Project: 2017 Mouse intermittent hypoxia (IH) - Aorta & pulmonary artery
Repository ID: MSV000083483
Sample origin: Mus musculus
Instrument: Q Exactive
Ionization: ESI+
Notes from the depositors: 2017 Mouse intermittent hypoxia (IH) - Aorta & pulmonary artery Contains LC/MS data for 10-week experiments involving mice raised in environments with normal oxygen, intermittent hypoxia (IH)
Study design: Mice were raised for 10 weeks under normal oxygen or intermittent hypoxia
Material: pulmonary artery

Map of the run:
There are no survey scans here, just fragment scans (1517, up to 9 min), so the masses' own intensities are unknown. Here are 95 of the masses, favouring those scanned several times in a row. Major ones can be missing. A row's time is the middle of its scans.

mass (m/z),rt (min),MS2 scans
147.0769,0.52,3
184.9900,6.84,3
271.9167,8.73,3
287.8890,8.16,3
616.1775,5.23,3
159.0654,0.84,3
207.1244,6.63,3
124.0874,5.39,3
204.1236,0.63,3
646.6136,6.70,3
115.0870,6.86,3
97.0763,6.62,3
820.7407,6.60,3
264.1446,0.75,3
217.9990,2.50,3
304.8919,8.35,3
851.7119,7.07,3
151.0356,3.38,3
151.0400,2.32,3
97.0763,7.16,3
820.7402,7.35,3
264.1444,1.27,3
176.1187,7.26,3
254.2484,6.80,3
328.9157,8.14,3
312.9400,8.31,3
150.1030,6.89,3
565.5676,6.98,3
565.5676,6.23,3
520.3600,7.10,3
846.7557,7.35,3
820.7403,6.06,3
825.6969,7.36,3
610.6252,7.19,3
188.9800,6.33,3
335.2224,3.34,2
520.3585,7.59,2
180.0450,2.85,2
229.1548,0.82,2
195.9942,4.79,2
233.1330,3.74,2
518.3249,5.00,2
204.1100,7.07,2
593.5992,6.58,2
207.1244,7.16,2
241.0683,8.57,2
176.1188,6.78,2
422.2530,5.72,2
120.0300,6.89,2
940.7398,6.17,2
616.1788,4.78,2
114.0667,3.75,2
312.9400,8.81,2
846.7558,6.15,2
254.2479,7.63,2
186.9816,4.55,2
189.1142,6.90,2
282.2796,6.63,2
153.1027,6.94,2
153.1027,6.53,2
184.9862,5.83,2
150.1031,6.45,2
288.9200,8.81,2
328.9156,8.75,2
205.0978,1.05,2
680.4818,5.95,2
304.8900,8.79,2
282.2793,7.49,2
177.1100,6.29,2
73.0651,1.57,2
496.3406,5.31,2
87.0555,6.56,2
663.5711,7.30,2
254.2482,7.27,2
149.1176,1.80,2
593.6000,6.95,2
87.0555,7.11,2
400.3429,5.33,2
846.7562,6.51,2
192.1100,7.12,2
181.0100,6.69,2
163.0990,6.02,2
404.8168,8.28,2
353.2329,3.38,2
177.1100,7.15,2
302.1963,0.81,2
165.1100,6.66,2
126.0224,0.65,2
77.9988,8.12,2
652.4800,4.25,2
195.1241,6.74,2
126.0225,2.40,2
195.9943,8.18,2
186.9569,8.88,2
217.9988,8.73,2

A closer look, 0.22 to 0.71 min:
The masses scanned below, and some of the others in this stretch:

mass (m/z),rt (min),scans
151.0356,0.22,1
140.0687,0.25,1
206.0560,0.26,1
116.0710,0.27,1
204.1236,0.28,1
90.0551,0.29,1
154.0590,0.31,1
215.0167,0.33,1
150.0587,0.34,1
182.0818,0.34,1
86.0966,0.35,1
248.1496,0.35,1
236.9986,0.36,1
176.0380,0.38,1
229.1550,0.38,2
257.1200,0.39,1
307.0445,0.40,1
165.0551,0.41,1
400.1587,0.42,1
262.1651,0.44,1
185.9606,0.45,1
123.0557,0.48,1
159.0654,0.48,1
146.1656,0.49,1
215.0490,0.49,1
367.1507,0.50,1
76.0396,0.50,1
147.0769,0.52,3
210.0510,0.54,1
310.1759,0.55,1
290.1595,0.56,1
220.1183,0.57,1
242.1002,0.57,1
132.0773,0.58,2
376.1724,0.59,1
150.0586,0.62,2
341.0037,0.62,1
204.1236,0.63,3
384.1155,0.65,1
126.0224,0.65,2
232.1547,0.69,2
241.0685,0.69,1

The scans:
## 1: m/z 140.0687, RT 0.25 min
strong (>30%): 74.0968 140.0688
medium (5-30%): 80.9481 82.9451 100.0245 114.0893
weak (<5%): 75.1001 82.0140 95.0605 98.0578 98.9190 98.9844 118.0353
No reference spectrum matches. No formula scored well. By mass alone: 95.0605 C5H7N2+.

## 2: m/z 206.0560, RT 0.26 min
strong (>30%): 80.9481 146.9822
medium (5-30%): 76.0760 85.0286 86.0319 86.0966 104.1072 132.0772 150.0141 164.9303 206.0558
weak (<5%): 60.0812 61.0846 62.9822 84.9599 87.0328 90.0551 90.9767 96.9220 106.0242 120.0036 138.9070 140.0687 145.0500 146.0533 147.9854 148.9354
Ion formula probably C5H14NNaO4P+. This spectrum alone may not be enough to confirm it. Much of the strong signal is not assigned to this ion.

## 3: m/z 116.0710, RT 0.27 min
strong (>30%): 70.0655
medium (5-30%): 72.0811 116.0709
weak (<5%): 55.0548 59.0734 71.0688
Tentatively Proline, O=C(O)C1CCCN1 (C5H9NO2, [M+H]+).
Structure candidates for C5H9NO2 [M+H]+, most likely first:
- Proline, O=C(O)C1CCCN1, p=0.66
- 2-imino-3-methylbutanoic acid, CC(C)C(=N)C(=O)O, p=0.04
- 2-(prop-1-enylamino)acetic acid, CC=CNCC(=O)O, p=0.03
- other, p=0.27
Fragment ions:
- m/z 70.0655 C4H8N+ (loss of CH2O2)
- m/z 72.0811 C4H10N+ (loss of CO2)
- m/z 116.0709 C5H10NO2+ (precursor)

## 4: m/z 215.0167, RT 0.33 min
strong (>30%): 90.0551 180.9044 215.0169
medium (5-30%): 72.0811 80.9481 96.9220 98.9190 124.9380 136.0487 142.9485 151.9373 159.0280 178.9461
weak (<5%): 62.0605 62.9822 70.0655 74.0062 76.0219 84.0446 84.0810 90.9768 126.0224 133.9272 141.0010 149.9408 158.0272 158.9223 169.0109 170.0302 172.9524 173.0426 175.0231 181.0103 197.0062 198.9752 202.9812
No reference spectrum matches. No formula scored well.

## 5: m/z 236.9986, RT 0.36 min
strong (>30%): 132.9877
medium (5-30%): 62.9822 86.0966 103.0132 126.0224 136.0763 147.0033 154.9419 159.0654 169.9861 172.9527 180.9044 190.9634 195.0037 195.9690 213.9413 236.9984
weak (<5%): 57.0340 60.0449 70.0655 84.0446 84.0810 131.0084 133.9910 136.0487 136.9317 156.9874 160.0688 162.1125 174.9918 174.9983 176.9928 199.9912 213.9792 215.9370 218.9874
Likely inorganic or metal-containing ion.

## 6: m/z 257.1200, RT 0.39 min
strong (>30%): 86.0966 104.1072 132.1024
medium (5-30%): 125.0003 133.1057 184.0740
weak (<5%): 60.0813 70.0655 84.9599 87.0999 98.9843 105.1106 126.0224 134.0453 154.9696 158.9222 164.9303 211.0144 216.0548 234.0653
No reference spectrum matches. No formula scored well.

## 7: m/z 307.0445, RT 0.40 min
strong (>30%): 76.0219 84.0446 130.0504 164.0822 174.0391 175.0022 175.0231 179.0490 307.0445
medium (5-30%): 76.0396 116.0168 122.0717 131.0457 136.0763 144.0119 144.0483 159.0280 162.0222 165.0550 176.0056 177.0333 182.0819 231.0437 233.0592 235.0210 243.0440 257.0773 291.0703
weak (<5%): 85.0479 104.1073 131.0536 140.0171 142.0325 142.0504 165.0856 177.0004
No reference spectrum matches. Ranked ion formulas (unconfirmed): C8H12N4O7P+, score 0.20. Mass differences fit C5H8O4 to 175.0022. By mass alone: 130.0504 C5H8NO3+, 122.0717 C6H8N3+, 84.0446 C4H6NO+, 76.0396 C2H6NO2+. Possible markers: 84.0446 (glutamate or glutamine fragment).

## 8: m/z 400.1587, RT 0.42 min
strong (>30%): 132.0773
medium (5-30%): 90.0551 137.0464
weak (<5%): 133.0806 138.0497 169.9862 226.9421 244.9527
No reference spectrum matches. No formula scored well. By mass alone: 137.0464 C5H5N4O+, 90.0551 C3H8NO2+.

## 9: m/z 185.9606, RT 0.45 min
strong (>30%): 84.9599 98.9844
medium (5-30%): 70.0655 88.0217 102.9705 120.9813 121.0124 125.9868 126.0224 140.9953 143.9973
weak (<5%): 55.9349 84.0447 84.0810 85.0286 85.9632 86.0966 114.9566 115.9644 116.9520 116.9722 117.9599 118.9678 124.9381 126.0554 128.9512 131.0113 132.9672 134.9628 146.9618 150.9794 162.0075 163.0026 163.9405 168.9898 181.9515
Reads as calcium adduct ion (CaC6H3O3Na+).

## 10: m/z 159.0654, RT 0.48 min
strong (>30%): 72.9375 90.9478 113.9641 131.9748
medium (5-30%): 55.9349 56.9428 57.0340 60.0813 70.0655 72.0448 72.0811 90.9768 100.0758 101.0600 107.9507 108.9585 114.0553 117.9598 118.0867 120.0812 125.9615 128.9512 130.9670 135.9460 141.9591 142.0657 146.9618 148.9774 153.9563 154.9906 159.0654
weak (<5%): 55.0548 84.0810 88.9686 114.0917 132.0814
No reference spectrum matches. No formula scored well. By mass alone: 120.0812 C8H10N+, 114.0553 C5H8NO2+, 101.0600 C5H9O2+, 57.0340 C3H5O+.

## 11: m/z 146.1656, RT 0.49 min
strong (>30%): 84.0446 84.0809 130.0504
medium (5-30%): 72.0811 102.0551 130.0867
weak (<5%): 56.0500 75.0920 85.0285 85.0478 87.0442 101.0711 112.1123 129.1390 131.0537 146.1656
The ion is C7H20N3+. Much of the strong signal is not assigned to this ion.

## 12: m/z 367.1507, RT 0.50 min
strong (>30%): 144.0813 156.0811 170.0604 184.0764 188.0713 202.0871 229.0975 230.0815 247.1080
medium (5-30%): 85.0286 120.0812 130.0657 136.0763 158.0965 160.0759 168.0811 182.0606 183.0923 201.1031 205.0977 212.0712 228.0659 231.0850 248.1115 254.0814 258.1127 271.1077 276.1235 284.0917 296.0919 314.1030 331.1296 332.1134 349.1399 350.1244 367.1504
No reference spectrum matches. Ranked ion formulas (unconfirmed): C17H23N2O7+, score 0.93. If right, neutral C17H22N2O7, [M+H]+. If C17H23N2O7+: assigned ions: 350.1244 C17H20NO7+, 349.1399 C17H21N2O6+, 332.1134 C17H18NO6+, 331.1296 C17H19N2O5+, 314.1030 C17H16NO5+, 296.0919 C17H14NO4+, 284.0917 C16H14NO4+, 276.1235 C15H18NO4+, 271.1077 C15H15N2O3+, 258.1127 C15H16NO3+, 254.0814 C15H12NO3+, 247.1080 C13H15N2O3+, 230.0815 C13H12NO3+, 229.0975 C13H13N2O2+, 205.0977 C11H13N2O2+, 202.0871 C12H12NO2+, 201.1031 C12H13N2O+, 188.0713 C11H10NO2+, 184.0764 C12H10NO+, 183.0923 C12H11N2+, 182.0606 C12H8NO+, 170.0604 C11H8NO+, 168.0811 C12H10N+, 160.0759 C10H10NO+, 158.0965 C11H12N+, 156.0811 C11H10N+, 144.0813 C10H10N+, 136.0763 C8H10NO+, 130.0657 C9H8N+, 120.0812 C8H10N+, 85.0286 C4H5O2+. Mass differences fit NH3 to 350.1244, H2O + NH3 to 332.1134, C6H10O5 to 205.0977.

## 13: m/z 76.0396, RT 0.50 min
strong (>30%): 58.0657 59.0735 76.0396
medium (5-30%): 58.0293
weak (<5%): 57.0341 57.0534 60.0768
The ion is C2H6NO2+. Much of the strong signal is not assigned to this ion.

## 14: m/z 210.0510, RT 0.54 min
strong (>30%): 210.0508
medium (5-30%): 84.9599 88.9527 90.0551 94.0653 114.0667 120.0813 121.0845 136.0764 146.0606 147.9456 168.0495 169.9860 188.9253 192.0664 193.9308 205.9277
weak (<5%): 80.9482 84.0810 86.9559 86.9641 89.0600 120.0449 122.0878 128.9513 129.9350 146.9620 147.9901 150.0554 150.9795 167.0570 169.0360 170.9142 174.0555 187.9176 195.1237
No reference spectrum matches. No formula scored well. By mass alone: 114.0667 C4H8N3O+, 90.0551 C3H8NO2+, 89.0600 C4H9O2+, 84.0810 C5H10N+. Possible markers: 89.0600 (polyethylene glycol unit), 84.0810 (lysine or pipecolate immonium).

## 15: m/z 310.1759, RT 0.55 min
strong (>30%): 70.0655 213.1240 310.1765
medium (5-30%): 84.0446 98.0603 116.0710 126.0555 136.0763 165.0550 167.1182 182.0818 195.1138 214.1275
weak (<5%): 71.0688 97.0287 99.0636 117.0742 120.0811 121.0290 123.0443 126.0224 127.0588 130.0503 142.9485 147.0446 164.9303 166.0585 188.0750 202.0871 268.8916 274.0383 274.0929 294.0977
Likely Pro-Pro-Pro, O=C(O)C1CCCN1C(=O)C1CCCN1C(=O)C1CCCN1 or a close isomer (C15H23N3O4, [M+H]+).
Fragment ions:
- m/z 70.0655 C4H8N+
- m/z 84.0446 C4H6NO+
- m/z 98.0603 C5H8NO+
- m/z 116.0710 C5H10NO2+
- m/z 126.0555 C6H8NO2+
- m/z 136.0763 C8H10NO+
- m/z 165.0550 C9H9O3+
- m/z 167.1182 C9H15N2O+
- m/z 182.0818 C9H12NO3+
- m/z 195.1138 C10H15N2O2+
- m/z 213.1240 C10H17N2O3+ (loss of C5H7NO)
- m/z 310.1765 C15H24N3O4+ (precursor)

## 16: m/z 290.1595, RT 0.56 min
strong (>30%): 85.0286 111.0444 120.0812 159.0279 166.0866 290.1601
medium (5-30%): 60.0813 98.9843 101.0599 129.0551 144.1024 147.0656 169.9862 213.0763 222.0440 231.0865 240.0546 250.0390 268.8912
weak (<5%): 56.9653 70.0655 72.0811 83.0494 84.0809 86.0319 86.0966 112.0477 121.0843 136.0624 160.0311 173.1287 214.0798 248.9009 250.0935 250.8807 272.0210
A weak lead: CAR 6:1;O2, C13H23NO6, [M+H]+.
Fragment ions:
- m/z 60.0813 C3H10N+
- m/z 85.0286 C4H5O2+
- m/z 101.0599 C5H9O2+
- m/z 111.0444 C6H7O2+
- m/z 120.0812 C8H10N+
- m/z 129.0551 C6H9O3+
- m/z 144.1024 C7H14NO2+
- m/z 147.0656 C6H11O4+
- m/z 213.0763 C10H13O5+
- m/z 231.0865 C10H15O6+ (loss of C3H9N)
- m/z 290.1601 C13H24NO6+ (precursor)

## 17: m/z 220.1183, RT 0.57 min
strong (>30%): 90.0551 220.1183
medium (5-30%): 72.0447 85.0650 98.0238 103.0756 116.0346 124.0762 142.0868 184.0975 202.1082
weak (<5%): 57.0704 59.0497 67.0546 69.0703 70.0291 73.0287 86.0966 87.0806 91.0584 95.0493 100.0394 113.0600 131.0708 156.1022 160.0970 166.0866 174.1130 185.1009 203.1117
Neutral formula C9H17NO5 ([M+H]+); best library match pantothenic acid, SMILES CC(C)(CO)C(O)C(=O)NCCC(=O)O.
Fragment ions:
- m/z 57.0704 C4H9+
- m/z 59.0497 C3H7O+
- m/z 67.0546 C5H7+
- m/z 69.0703 C5H9+
- m/z 70.0291 C3H4NO+
- m/z 72.0447 C3H6NO+
- m/z 73.0287 C3H5O2+
- m/z 85.0650 C5H9O+
- m/z 86.0966 C5H12N+
- m/z 87.0806 C5H11O+
- m/z 90.0551 C3H8NO2+
- m/z 95.0493 C6H7O+
- m/z 98.0238 C4H4NO2+
- m/z 100.0394 C4H6NO2+
- m/z 103.0756 C5H11O2+ (*C(O)C(C)(C)CO)
- m/z 113.0600 C6H9O2+
- m/z 116.0346 C4H6NO3+ (*C(=O)NCCC(=O)O)
- m/z 124.0762 C7H10NO+
- m/z 131.0708 C6H11O3+ (*C(=O)C(O)C(C)(C)CO)
- m/z 142.0868 C7H12NO2+ (loss of C2H6O3)
- m/z 156.1022 C8H14NO2+ (loss of CH2O2 + H2O)
- m/z 160.0970 C7H14NO3+ (*CNC(=O)C(O)C(C)(C)CO)
- m/z 166.0866 C9H12NO2+ (loss of 3 H2O)
- m/z 174.1130 C8H16NO3+ (loss of CH2O2)
- m/z 184.0975 C9H14NO3+ (loss of 2 H2O)
- m/z 202.1082 C9H16NO4+ (loss of H2O)
- m/z 220.1183 C9H18NO5+ (precursor)

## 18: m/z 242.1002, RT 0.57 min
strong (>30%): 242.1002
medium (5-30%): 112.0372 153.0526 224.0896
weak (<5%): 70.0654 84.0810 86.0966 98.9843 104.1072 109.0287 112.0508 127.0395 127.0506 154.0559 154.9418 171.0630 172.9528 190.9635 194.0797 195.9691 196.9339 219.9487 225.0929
Elutes with scan 17, and together they fit one molecule, C9H17NO5, as [M+H]+ there and [M+Na]+ here. Likely pantothenic acid, CC(C)(CO)C(O)C(=O)NCCC(=O)O (C9H17NO5, [M+Na]+). This ion alone may not settle the call.
Fragment ions:
- m/z 70.0654 C4H8N+
- m/z 84.0810 C5H10N+
- m/z 86.0966 C5H12N+
- m/z 104.1072 C5H14NO+
- m/z 109.0287 C6H5O2+
- m/z 112.0372 C3H7NNaO2+
- m/z 127.0395 C6H7O3+
- m/z 153.0526 C6H10NaO3+ (loss of C3H7NO2)
- m/z 171.0630 C6H12NaO4+ (loss of C3H5NO)
- m/z 194.0797 C8H13NNaO3+ (loss of CH4O2)
- m/z 224.0896 C9H15NNaO4+ (loss of H2O)
- m/z 242.1002 C9H17NNaO5+ (precursor)

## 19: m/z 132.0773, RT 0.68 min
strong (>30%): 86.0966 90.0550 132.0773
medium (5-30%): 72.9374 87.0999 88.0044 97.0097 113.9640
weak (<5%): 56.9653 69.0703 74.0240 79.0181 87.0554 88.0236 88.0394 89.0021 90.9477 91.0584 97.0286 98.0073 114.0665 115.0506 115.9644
Likely Creatine, CN(CC(=O)O)C(=N)N (C4H9N3O2, [M+H]+).
Structure candidates for C4H9N3O2 [M+H]+, most likely first:
- Creatine, CN(CC(=O)O)C(=N)N, p=0.90
- other, p=0.10
Fragment ions:
- m/z 90.0550 C3H8NO2+ (loss of CH2N2)
- m/z 132.0773 C4H10N3O2+ (precursor)

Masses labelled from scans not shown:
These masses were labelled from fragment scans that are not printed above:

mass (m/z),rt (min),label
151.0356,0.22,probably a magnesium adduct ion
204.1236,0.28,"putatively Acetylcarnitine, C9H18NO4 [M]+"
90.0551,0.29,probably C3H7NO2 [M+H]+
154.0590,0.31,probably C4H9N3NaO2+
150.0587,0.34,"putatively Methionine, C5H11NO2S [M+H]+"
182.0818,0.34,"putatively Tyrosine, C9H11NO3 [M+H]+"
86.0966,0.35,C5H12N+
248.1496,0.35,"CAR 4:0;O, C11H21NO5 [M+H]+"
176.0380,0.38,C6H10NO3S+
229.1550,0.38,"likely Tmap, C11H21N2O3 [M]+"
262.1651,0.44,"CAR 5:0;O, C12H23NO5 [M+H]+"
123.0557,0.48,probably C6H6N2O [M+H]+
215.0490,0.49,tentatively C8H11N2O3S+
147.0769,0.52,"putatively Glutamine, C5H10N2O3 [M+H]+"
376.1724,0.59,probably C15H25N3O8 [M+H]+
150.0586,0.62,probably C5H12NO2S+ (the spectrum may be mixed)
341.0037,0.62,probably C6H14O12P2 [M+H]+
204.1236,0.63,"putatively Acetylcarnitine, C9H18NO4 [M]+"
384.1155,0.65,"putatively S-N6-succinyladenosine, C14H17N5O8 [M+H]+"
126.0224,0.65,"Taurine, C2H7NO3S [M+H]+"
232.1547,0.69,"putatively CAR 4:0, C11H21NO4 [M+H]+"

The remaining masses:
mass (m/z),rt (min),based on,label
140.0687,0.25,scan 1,unassigned
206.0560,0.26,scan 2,tentatively C5H14NNaO4P+ (the spectrum may be mixed)
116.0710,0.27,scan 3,"tentatively Proline, C5H9NO2 [M+H]+"
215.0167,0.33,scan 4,unassigned
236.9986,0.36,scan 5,probably an inorganic or metal-containing ion
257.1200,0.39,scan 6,unassigned
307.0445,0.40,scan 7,unassigned
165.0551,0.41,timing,probably [M+H-NH3]+ of the molecule that gives 182.0818 (putatively Tyrosine)
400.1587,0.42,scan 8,unassigned
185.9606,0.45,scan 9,probably a calcium adduct ion
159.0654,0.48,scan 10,unassigned
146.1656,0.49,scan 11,probably C7H20N3+ (the spectrum may be mixed)
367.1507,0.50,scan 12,unassigned
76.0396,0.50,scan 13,probably C2H6NO2+ (the spectrum may be mixed)
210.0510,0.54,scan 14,unassigned
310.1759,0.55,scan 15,"likely Pro-Pro-Pro or an isomer, C15H23N3O4 [M+H]+"
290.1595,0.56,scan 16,"tentatively CAR 6:1;O2, C13H23NO6 [M+H]+"
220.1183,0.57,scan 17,"putatively pantothenic acid, C9H17NO5 [M+H]+"
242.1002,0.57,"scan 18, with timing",probably [M+Na]+ of the molecule that gives 220.1183 (putatively pantothenic acid)
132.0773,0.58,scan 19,"likely Creatine, C4H9N3O2 [M+H]+"
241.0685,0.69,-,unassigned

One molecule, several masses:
- At 0.34 min, 2 masses probably come from one molecule, putatively Tyrosine (C9H11NO3): 182.0818 [M+H]+ and 165.0551 [M+H-NH3]+.
- At 0.57 min, 2 masses probably come from one molecule, putatively pantothenic acid (C9H17NO5): 220.1183 [M+H]+ and 242.1002 [M+Na]+.